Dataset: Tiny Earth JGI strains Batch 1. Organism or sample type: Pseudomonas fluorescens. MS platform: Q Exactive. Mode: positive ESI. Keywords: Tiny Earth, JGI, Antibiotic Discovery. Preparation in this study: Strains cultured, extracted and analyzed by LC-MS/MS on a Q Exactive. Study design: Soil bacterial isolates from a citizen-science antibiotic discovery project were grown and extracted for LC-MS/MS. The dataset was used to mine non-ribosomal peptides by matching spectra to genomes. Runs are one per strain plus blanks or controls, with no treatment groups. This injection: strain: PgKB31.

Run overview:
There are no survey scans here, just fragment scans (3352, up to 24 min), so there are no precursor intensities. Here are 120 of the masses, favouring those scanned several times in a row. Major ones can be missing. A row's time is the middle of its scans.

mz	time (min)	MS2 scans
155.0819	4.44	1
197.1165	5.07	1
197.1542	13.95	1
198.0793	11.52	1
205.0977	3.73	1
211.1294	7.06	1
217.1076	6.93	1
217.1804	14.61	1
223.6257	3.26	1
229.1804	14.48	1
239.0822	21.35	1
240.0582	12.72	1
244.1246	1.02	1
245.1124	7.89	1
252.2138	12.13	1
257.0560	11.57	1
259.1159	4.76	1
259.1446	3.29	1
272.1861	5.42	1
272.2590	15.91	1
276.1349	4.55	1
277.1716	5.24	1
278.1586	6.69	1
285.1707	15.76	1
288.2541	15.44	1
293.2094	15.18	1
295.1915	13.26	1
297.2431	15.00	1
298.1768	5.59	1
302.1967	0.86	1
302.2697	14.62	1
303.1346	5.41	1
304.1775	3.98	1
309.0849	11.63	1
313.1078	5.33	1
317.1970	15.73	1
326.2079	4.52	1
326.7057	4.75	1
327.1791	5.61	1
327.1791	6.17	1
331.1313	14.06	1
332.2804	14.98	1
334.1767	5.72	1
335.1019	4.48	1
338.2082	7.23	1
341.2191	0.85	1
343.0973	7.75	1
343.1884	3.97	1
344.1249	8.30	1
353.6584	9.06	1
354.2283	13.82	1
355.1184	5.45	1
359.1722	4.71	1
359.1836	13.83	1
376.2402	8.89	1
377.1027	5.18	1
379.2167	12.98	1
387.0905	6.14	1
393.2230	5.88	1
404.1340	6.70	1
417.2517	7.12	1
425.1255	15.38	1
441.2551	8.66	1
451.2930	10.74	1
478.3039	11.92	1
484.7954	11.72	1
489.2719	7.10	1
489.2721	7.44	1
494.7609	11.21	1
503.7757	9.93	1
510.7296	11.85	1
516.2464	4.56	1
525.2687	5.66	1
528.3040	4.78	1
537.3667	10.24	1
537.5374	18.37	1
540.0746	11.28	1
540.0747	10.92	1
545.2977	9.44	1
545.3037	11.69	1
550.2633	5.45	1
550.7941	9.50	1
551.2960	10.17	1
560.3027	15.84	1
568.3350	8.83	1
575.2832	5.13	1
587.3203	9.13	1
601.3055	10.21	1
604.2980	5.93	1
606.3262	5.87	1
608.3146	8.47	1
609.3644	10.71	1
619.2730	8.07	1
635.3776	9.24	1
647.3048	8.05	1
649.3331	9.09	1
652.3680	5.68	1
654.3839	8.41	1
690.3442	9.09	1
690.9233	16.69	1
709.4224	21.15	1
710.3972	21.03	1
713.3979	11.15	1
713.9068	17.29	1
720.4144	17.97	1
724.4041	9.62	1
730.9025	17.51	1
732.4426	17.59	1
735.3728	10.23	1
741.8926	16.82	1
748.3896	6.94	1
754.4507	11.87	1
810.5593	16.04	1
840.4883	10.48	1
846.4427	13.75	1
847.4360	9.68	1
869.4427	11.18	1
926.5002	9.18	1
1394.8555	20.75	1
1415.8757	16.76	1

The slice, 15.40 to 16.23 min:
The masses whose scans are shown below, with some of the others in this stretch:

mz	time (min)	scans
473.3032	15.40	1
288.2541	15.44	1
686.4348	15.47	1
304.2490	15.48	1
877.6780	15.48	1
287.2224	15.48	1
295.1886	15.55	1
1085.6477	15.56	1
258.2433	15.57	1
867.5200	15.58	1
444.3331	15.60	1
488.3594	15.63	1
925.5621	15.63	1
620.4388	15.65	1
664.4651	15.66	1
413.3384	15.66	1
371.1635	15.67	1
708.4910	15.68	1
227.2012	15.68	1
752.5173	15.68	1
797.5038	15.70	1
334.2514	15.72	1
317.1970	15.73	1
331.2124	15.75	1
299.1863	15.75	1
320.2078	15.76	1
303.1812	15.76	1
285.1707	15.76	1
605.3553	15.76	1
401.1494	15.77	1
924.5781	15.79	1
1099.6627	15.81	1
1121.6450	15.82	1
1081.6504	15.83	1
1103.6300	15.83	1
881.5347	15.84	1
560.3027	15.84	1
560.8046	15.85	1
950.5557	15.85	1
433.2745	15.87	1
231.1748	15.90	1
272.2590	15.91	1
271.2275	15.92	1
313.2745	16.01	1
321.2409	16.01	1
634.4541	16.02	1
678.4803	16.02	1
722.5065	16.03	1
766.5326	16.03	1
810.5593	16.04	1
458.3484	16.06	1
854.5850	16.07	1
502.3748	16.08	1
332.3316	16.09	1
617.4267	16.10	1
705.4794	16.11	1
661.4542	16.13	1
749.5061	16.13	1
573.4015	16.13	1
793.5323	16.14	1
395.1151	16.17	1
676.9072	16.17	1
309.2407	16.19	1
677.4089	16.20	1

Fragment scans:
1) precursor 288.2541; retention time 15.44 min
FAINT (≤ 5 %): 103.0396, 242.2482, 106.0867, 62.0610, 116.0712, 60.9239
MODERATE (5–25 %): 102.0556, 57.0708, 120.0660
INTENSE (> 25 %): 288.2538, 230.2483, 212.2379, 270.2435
Ion C16H34NO3+, likely [M+H]+ of C16H33NO3; structure open.
Peak assignments: m/z 288.2538 C16H34NO3+ precursor | m/z 270.2435 C16H32NO2+ (H2O lost) | m/z 242.2482 C15H32NO+ (CH2O2 lost) | m/z 230.2483 C14H32NO+ (C2H2O2 lost) | m/z 212.2379 C14H30N+ (C2H4O3 lost) | m/z 120.0660 C4H10NO3+ (C12H24 lost) | m/z 116.0712 C5H10NO2+ (C11H24O lost) | m/z 106.0867 C4H12NO2+ (C12H22O lost) | m/z 103.0396 C4H7O3+ (C12H27N lost) | m/z 102.0556 C4H8NO2+ (C12H26O lost) | m/z 62.0610 C2H8NO+ | m/z 57.0708 C4H9+

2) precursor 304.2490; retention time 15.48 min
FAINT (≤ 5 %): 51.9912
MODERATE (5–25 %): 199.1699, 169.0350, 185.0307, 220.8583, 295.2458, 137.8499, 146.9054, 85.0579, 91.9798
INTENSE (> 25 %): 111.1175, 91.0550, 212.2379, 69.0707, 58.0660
Composition C16H34NO4+; not identified further.
Peak assignments: m/z 212.2379 C14H30N+ (C2H4O4 lost) | m/z 199.1699 C12H23O2+ (C4H11NO2 lost) | m/z 111.1175 C8H15+ (C8H19NO4 lost) | m/z 91.0550 C7H7+ | m/z 69.0707 C5H9+

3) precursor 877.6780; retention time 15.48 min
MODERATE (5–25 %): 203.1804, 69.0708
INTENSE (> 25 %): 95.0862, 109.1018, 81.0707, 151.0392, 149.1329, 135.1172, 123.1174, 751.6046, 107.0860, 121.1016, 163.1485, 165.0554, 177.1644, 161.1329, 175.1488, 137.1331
Ion formula probably C52H93O10+.
Peak assignments: m/z 203.1804 C15H23+ | m/z 177.1644 C13H21+ | m/z 175.1488 C13H19+ | m/z 165.0554 C9H9O3+ | m/z 163.1485 C12H19+ | m/z 161.1329 C12H17+ | m/z 151.0392 C8H7O3+ | m/z 149.1329 C11H17+ | m/z 137.1331 C10H17+ | m/z 135.1172 C10H15+ | m/z 123.1174 C9H15+ | m/z 121.1016 C9H13+ | m/z 109.1018 C8H13+ | m/z 107.0860 C8H11+ | m/z 95.0862 C7H11+ | m/z 81.0707 C6H9+ | m/z 69.0708 C5H9+

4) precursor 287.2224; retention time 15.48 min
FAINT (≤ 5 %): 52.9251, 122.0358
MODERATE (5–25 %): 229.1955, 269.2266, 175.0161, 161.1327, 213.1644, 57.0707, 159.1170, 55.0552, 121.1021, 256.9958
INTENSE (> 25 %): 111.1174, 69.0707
[M+H]+ of C16H30O4, probably 2,2,4-Trimethyl-1,3-pentadienol diisobutyrate, CC(C)C(=O)OCC(C)(C)C(OC(=O)C(C)C)C(C)C. Likely class: Carboxylic acids and derivatives.
Chance of each structure for C16H30O4 [M+H]+: 0.88 2,2,4-Trimethyl-1,3-pentadienol diisobutyrate, CC(C)C(=O)OCC(C)(C)C(OC(=O)C(C)C)C(C)C | 0.12 not listed
Peak assignments: m/z 121.1021 C9H13+ | m/z 111.1174 C8H15+ (C8H16O4 lost) | m/z 69.0707 C5H9+ | m/z 57.0707 C4H9+ | m/z 55.0552 C4H7+

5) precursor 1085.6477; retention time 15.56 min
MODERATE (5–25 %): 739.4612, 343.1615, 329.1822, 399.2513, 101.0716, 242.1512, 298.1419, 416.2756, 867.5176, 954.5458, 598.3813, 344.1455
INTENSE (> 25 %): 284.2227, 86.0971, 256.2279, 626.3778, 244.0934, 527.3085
Low-mass fragments fit 101.0716 C4H9N2O+, 86.0971 C5H12N+. Commonly read as 86.0971 (leucine or isoleucine immonium), though other structures fit. No confident formula. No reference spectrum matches.

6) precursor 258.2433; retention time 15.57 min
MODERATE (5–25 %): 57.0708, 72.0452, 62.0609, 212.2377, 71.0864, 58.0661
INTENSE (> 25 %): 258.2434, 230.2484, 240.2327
Ion C15H32NO2+, likely [M+H]+ of C15H31NO2; structure open. Likely class: Carboxylic acids and derivatives.
Chance of each structure for C15H31NO2 [M+H]+: 0.20 CCCCCCCCCCCCN(C=O)CCO (in silico) | 0.80 not listed
Peak assignments: m/z 258.2434 C15H32NO2+ precursor | m/z 240.2327 C15H30NO+ (H2O lost) | m/z 230.2484 C14H32NO+ (CO lost) | m/z 212.2377 C14H30N+ (CH2O2 lost) | m/z 72.0452 C3H6NO+ (C12H26O lost) | m/z 71.0864 C5H11+ (C10H21NO2 lost) | m/z 62.0609 C2H8NO+ (C13H24O lost) | m/z 58.0661 C3H8N+ | m/z 57.0708 C4H9+

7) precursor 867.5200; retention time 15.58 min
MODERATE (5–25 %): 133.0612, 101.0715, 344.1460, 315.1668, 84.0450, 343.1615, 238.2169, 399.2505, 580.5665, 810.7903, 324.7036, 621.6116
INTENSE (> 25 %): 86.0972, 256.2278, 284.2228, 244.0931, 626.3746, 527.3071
Low-mass fragments fit 101.0715 C4H9N2O+, 86.0972 C5H12N+, 84.0450 C4H6NO+. Commonly read as 86.0972 (leucine or isoleucine immonium), though other structures fit. No confident formula. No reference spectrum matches.

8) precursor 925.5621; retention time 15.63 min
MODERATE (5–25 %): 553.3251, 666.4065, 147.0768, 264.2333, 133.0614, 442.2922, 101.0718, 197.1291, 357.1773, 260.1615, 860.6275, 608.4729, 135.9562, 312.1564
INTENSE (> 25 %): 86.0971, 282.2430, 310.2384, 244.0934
Low-mass fragments fit 147.0768 C5H11N2O3+, 101.0718 C4H9N2O+, 86.0971 C5H12N+. Commonly read as 86.0971 (leucine or isoleucine immonium), though other structures fit. No confident formula. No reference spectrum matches.

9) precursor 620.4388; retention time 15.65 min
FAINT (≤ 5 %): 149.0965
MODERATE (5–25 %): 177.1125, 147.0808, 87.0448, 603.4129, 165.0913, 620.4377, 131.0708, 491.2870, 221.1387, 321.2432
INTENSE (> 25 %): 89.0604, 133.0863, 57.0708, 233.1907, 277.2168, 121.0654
Ion C32H62NO10+, likely [M+NH4]+ of C32H58O10; structure open.
Chance of each structure for C32H58O10 [M+NH4]+: 0.48 Igepal CA, CC(C)(C)CC(C)(C)c1ccc(OCCOCCOCCOCCOCCOCCOCCOCCOCCO)cc1 | 0.10 CCCCCCCCc1ccc(OCCOCCOCCOCCOCCOCCOCCOCCOCCO)cc1 | 0.42 not listed
Peak assignments: m/z 620.4377 C32H62NO10+ precursor | m/z 603.4129 C32H59O10+ (NH3 lost) | m/z 491.2870 C24H43O10+ (C8H19N lost) | m/z 321.2432 C20H33O3+ | m/z 277.2168 C18H29O2+ | m/z 233.1907 C16H25O+ | m/z 221.1387 C10H21O5+ | m/z 177.1125 C8H17O4+ | m/z 165.0913 C10H13O2+ | m/z 149.0965 C10H13O+ | m/z 147.0808 C10H11O+ | m/z 133.0863 C6H13O3+ | m/z 131.0708 C6H11O3+ | m/z 121.0654 C8H9O+ | m/z 89.0604 C4H9O2+ | m/z 87.0448 C4H7O2+ | m/z 57.0708 C4H9+

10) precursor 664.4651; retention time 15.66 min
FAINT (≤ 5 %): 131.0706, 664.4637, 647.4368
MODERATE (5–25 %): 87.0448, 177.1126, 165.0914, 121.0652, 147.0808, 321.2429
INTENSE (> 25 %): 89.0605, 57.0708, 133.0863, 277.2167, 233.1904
Ion C34H66NO11+, likely [M+NH4]+ of C34H62O11; structure open.
Chance of each structure for C34H62O11 [M+NH4]+: 0.48 Oxtoxynol-10, CC(C)(C)CC(C)(C)c1ccc(OCCOCCOCCOCCOCCOCCOCCOCCOCCOCCO)cc1 | 0.10 CCCCCCCCc1ccc(OCCOCCOCCOCCOCCOCCOCCOCCOCCOCCO)cc1 | 0.42 not listed
Peak assignments: m/z 664.4637 C34H66NO11+ precursor | m/z 321.2429 C20H33O3+ | m/z 277.2167 C18H29O2+ | m/z 233.1904 C16H25O+ | m/z 177.1126 C8H17O4+ | m/z 165.0914 C10H13O2+ | m/z 147.0808 C10H11O+ | m/z 133.0863 C6H13O3+ | m/z 131.0706 C6H11O3+ | m/z 121.0652 C8H9O+ | m/z 89.0605 C4H9O2+ | m/z 87.0448 C4H7O2+ | m/z 57.0708 C4H9+

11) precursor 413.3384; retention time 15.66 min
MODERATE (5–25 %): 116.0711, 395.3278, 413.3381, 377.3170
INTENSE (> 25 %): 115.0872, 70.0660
Ion C23H45N2O4+, likely [M+H]+ of C23H44N2O4; structure open. Likely class: Carboxylic acids and derivatives.
Peak assignments: m/z 413.3381 C23H45N2O4+ precursor | m/z 395.3278 C23H43N2O3+ (H2O lost) | m/z 377.3170 C23H41N2O2+ (2 H2O lost) | m/z 116.0711 C5H10NO2+ | m/z 115.0872 C5H11N2O+ | m/z 70.0660 C4H8N+

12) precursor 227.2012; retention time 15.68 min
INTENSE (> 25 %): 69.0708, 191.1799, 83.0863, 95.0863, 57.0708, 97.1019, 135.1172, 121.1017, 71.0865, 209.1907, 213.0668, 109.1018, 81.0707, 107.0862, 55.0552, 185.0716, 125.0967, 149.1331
Composition C14H27O2+; not identified further.
Peak assignments: m/z 209.1907 C14H25O+ (H2O lost) | m/z 191.1799 C14H23+ (2 H2O lost) | m/z 149.1331 C11H17+ | m/z 125.0967 C8H13O+ (C6H14O lost) | m/z 121.1017 C9H13+ | m/z 109.1018 C8H13+ (C6H14O2 lost) | m/z 107.0862 C8H11+ | m/z 97.1019 C7H13+ (C7H14O2 lost) | m/z 95.0863 C7H11+ (C7H16O2 lost) | m/z 83.0863 C6H11+ (C8H16O2 lost) | m/z 81.0707 C6H9+ (C8H18O2 lost) | m/z 71.0865 C5H11+ (C9H16O2 lost) | m/z 69.0708 C5H9+ (C9H18O2 lost) | m/z 57.0708 C4H9+ (C10H18O2 lost) | m/z 55.0552 C4H7+ (C10H20O2 lost)

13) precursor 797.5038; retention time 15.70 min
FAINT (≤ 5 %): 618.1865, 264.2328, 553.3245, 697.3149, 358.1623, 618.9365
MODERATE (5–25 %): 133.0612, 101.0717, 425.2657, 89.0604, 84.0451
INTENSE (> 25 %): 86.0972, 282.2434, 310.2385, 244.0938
Low-mass fragments fit 101.0717 C4H9N2O+, 89.0604 C4H9O2+, 86.0972 C5H12N+, 84.0451 C4H6NO+. Commonly read as 86.0972 (leucine or isoleucine immonium), though other structures fit. No confident formula. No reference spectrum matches.

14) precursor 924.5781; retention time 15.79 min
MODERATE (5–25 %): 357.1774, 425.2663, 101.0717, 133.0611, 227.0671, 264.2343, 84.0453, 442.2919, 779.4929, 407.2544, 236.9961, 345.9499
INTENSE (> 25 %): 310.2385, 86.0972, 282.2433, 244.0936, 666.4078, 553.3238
Low-mass fragments fit 101.0717 C4H9N2O+, 86.0972 C5H12N+. Commonly read as 86.0972 (leucine or isoleucine immonium), though other structures fit. No confident formula. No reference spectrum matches.

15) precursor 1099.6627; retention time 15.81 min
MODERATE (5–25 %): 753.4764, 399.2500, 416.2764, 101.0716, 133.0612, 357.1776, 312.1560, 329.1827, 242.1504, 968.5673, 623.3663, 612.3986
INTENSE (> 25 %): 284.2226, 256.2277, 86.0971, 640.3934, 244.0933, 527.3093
Low-mass fragments fit 101.0716 C4H9N2O+, 86.0971 C5H12N+. Commonly read as 86.0971 (leucine or isoleucine immonium), though other structures fit. No confident formula. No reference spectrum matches.

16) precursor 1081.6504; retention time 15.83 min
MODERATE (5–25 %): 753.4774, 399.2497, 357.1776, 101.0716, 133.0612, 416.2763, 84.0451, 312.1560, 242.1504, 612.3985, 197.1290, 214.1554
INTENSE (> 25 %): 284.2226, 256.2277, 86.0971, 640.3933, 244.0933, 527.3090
Low-mass fragments fit 101.0716 C4H9N2O+, 86.0971 C5H12N+, 84.0451 C4H6NO+. Commonly read as 86.0971 (leucine or isoleucine immonium), though other structures fit. No confident formula. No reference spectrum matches.

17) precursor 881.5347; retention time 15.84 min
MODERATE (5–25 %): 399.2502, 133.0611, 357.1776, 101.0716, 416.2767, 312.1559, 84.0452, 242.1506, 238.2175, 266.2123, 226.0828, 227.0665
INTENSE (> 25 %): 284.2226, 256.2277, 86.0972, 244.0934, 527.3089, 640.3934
Low-mass fragments fit 101.0716 C4H9N2O+, 86.0972 C5H12N+, 84.0452 C4H6NO+. Commonly read as 86.0972 (leucine or isoleucine immonium), though other structures fit. No confident formula. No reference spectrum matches.

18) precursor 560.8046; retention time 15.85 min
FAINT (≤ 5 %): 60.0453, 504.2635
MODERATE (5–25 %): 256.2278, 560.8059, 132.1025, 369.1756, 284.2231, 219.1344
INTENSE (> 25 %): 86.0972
Low-mass fragments fit 132.1025 C6H14NO2+, 86.0972 C5H12N+. Commonly read as 86.0972 (leucine or isoleucine immonium), though other structures fit. No confident formula. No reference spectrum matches.

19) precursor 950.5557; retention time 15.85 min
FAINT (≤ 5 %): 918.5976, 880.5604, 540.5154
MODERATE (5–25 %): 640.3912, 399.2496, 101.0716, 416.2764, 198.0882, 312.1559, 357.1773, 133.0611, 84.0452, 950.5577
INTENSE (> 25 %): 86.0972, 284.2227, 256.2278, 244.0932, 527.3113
Low-mass fragments fit 101.0716 C4H9N2O+, 86.0972 C5H12N+, 84.0452 C4H6NO+. Commonly read as 86.0972 (leucine or isoleucine immonium), though other structures fit. No confident formula. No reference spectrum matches.

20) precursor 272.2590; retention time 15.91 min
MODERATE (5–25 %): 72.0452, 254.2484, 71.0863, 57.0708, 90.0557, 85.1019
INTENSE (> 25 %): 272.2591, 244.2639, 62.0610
Lipid: NAE 14:0 (C16H33NO2, [M+H]+).
Peak assignments: m/z 272.2591 C16H34NO2+ precursor | m/z 254.2484 C16H32NO+ (H2O lost) | m/z 244.2639 C15H34NO+ (CO lost) | m/z 90.0557 C3H8NO2+ (C13H26 lost) | m/z 85.1019 C6H13+ (C10H21NO2 lost) | m/z 72.0452 C3H6NO+ | m/z 71.0863 C5H11+ | m/z 62.0610 C2H8NO+ | m/z 57.0708 C4H9+

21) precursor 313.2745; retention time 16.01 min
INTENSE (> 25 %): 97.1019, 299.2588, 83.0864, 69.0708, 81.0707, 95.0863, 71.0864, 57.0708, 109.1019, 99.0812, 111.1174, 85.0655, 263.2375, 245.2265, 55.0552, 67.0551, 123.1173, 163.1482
Composition C19H37O3+; not identified further. Likely class: Fatty Acyls.
Chance of each structure for C19H36O3 [M+H]+: 0.11 CCCCCCCCC1OC1CCCCCCCC(=O)OC | 0.89 not listed
Peak assignments: m/z 299.2588 C18H35O3+ (CH2 lost) | m/z 263.2375 C18H31O+ | m/z 245.2265 C18H29+ | m/z 163.1482 C12H19+ | m/z 123.1173 C9H15+ (C10H22O3 lost) | m/z 111.1174 C8H15+ | m/z 109.1019 C8H13+ | m/z 99.0812 C6H11O+ | m/z 97.1019 C7H13+ | m/z 95.0863 C7H11+ | m/z 85.0655 C5H9O+ | m/z 83.0864 C6H11+ | m/z 81.0707 C6H9+ | m/z 71.0864 C5H11+ | m/z 69.0708 C5H9+ | m/z 67.0551 C5H7+ | m/z 57.0708 C4H9+ | m/z 55.0552 C4H7+

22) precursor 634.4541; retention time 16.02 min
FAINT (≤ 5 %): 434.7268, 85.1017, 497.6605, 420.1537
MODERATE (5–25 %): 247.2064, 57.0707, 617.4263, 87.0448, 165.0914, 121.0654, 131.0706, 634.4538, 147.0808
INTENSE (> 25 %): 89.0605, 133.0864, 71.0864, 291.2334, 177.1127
Nonoxynol-9, C33H60O10, [M+NH4]+, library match (level 2). SMILES CCCCCCCCCc1ccc(OCCOCCOCCOCCOCCOCCOCCOCCOCCO)cc1. (Benzenoids / Phenol ethers).
Peak assignments: m/z 634.4538 C33H64NO10+ precursor | m/z 617.4263 C33H61O10+ (NH3 lost) | m/z 291.2334 C19H31O2+ from *CCOCCOc1ccc(CCCCCCCCC)cc1 | m/z 247.2064 C17H27O+ from *CCOc1ccc(CCCCCCCCC)cc1 | m/z 177.1127 C8H17O4+ from *CCOCCOCCOCCO | m/z 165.0914 C10H13O2+ | m/z 147.0808 C10H11O+ | m/z 133.0864 C6H13O3+ from *CCOCCOCCO | m/z 131.0706 C6H11O3+ | m/z 121.0654 C8H9O+ | m/z 89.0605 C4H9O2+ from *CCOCCO | m/z 87.0448 C4H7O2+ | m/z 85.1017 C6H13+ from *CCCCCC | m/z 71.0864 C5H11+ from *CCCCC | m/z 57.0707 C4H9+ from *CCCC

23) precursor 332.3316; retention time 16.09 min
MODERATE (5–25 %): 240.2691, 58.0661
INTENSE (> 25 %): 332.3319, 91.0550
[M]+ of C23H42N: Benzyl-dimethyl-tetradecylammonium, CCCCCCCCCCCCCC[N+](C)(C)Cc1ccccc1, or an isomer much like it. Likely class: Benzene and substituted derivatives.
Peak assignments: m/z 332.3319 C23H42N+ precursor | m/z 240.2691 C16H34N+ (C7H8 lost) | m/z 91.0550 C7H7+ | m/z 58.0661 C3H8N+

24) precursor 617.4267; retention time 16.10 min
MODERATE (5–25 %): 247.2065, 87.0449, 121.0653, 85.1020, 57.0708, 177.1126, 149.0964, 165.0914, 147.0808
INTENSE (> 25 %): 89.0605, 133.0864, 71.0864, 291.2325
Appears at about the same time as scan 22, and together they fit one molecule, C33H60O10, as [M+NH4]+ there and [M+H]+ here. [M+H]+ of C33H60O10, probably Nonoxynol-9, CCCCCCCCCc1ccc(OCCOCCOCCOCCOCCOCCOCCOCCOCCO)cc1. Likely class: Phenol ethers.
Chance of each structure for C33H60O10 [M+H]+: 0.75 Nonoxynol-9, CCCCCCCCCc1ccc(OCCOCCOCCOCCOCCOCCOCCOCCOCCO)cc1 | 0.04 CCC(C)CC(C)(CC)c1ccc(OCCOCCOCCOCCOCCOCCOCCOCCOCCO)cc1 | 0.21 not listed
Peak assignments: m/z 291.2325 C19H31O2+ from *CCOCCOc1ccc(CCCCCCCCC)cc1 | m/z 247.2065 C17H27O+ from *CCOc1ccc(CCCCCCCCC)cc1 | m/z 177.1126 C8H17O4+ from *CCOCCOCCOCCO | m/z 165.0914 C10H13O2+ | m/z 149.0964 C10H13O+ | m/z 147.0808 C10H11O+ | m/z 133.0864 C6H13O3+ from *CCOCCOCCO | m/z 121.0653 C8H9O+ | m/z 89.0605 C4H9O2+ from *CCOCCO | m/z 87.0449 C4H7O2+ | m/z 85.1020 C6H13+ from *CCCCCC | m/z 71.0864 C5H11+ from *CCCCC | m/z 57.0708 C4H9+ from *CCCC

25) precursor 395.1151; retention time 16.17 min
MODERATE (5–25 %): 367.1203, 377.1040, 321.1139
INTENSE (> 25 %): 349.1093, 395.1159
Precursor loses H2O to 377.1040, CO to 367.1203, CH2O2 to 349.1093. Ranked ion formulas (unconfirmed): C23H15N4O3+ 0.72. If right, neutral C23H14N4O3, [M+H]+. Assuming C23H15N4O3+: peaks explained: 377.1040 C23H13N4O2+, 367.1203 C22H15N4O2+, 349.1093 C22H13N4O+, 321.1139 C21H13N4+. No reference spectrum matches.

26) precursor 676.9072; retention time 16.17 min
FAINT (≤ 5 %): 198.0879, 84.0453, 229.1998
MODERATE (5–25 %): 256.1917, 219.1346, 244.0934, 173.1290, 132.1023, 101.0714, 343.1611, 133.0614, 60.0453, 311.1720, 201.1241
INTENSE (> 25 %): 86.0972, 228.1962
Low-mass fragments fit 173.1290 C8H17N2O2+, 132.1023 C6H14NO2+, 101.0714 C4H9N2O+, 86.0972 C5H12N+. Commonly read as 86.0972 (leucine or isoleucine immonium), though other structures fit. No confident formula. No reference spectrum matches.

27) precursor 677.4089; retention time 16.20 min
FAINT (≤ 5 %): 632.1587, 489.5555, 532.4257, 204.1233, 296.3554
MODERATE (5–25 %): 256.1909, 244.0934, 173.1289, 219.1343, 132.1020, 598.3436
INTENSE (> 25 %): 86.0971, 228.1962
Low-mass fragments fit 173.1289 C8H17N2O2+, 132.1020 C6H14NO2+, 86.0971 C5H12N+. Commonly read as 86.0971 (leucine or isoleucine immonium), though other structures fit. No confident formula. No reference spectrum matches.

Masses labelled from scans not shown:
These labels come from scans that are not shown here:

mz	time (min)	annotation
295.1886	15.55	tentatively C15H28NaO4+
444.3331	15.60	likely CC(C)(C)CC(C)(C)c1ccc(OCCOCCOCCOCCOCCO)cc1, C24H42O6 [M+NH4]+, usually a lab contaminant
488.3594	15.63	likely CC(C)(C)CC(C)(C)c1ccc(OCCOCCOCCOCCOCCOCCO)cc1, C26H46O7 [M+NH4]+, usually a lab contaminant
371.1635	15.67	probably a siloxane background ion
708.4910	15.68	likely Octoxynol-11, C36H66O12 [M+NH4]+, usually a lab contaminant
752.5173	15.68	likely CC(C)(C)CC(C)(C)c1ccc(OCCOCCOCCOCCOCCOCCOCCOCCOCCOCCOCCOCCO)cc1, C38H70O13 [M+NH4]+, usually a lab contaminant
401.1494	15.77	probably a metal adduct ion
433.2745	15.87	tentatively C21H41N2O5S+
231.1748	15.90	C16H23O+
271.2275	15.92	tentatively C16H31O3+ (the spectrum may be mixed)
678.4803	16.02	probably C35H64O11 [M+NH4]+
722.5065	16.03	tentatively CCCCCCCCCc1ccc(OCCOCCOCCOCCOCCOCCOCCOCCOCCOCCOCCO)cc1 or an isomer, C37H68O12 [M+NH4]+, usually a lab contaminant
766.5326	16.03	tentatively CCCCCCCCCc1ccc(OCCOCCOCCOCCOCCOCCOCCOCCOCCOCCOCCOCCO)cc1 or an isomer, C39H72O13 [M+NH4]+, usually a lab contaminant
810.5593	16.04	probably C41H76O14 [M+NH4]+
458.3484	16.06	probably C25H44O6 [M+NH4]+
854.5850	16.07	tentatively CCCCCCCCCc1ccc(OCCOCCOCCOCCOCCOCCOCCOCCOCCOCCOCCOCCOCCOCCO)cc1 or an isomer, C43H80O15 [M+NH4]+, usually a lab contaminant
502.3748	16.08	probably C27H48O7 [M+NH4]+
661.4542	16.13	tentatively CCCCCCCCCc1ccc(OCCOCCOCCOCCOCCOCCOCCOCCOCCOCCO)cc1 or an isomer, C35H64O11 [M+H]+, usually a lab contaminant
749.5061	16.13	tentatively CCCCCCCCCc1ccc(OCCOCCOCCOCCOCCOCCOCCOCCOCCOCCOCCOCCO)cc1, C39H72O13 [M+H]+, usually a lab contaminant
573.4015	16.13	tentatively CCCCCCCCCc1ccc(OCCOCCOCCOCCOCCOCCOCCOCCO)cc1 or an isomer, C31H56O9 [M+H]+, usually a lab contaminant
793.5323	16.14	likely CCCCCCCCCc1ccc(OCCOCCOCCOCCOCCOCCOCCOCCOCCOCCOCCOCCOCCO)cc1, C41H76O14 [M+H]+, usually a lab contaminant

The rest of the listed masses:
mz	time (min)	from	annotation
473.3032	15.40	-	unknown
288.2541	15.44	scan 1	probably C16H33NO3 [M+H]+
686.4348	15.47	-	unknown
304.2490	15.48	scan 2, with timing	probably [M+NH4]+ of the molecule that gives 287.2224 (C16H30O4), usually a lab contaminant
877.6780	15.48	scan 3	tentatively C52H93O10+
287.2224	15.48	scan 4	likely 2,2,4-Trimethyl-1,3-pentadienol diisobutyrate, C16H30O4 [M+H]+, usually a lab contaminant
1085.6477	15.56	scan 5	unknown
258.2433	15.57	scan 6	probably C15H31NO2 [M+H]+
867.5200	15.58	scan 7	unknown
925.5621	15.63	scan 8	unknown
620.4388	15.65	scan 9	probably C32H58O10 [M+NH4]+, in a PEG-type series, so probably a contaminant
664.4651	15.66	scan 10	probably C34H62O11 [M+NH4]+, in a PEG-type series, so probably a contaminant
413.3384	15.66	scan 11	probably C23H44N2O4 [M+H]+
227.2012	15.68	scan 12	C14H27O2+
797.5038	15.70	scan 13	unknown
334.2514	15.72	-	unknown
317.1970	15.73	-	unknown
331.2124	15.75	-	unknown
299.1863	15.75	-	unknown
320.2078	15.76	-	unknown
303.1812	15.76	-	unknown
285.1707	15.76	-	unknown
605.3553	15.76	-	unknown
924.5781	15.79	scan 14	unknown
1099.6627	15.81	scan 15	unknown
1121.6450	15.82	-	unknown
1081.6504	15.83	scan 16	unknown
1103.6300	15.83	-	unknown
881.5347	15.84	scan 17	unknown
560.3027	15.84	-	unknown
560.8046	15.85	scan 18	unknown
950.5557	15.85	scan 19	unknown
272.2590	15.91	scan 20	NAE 14:0, C16H33NO2 [M+H]+
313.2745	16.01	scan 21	C19H37O3+
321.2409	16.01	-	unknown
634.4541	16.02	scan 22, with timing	probably [M+NH4]+ of the molecule that gives 617.4267 (likely Nonoxynol-9), usually a lab contaminant
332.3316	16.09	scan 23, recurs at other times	Benzyl-dimethyl-tetradecylammonium or an isomer, C23H42N [M]+, usually a lab contaminant (perhaps background, or a peak's tail)
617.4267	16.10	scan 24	likely Nonoxynol-9, C33H60O10 [M+H]+, usually a lab contaminant
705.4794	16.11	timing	probably [M+H]+ of the molecule that gives 722.5065 (C37H68O12), usually a lab contaminant
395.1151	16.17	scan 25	unknown
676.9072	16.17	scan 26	unknown
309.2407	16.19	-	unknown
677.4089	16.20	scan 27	unknown

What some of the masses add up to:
- At 15.48 min, 2 masses probably come from one molecule, likely 2,2,4-Trimethyl-1,3-pentadienol diisobutyrate (C16H30O4), usually a lab contaminant: 287.2224 [M+H]+ and 304.2490 [M+NH4]+.
- At 16.03 min, 2 masses probably come from one molecule, tentatively CCCCCCCCCc1ccc(OCCOCCOCCOCCOCCOCCOCCOCCOCCOCCOCCO)cc1 or an isomer (C37H68O12), usually a lab contaminant: 722.5065 [M+NH4]+ and 705.4794 [M+H]+.
- At 16.10 min, 2 masses probably come from one molecule, likely Nonoxynol-9 (C33H60O10), usually a lab contaminant: 617.4267 [M+H]+ and 634.4541 [M+NH4]+.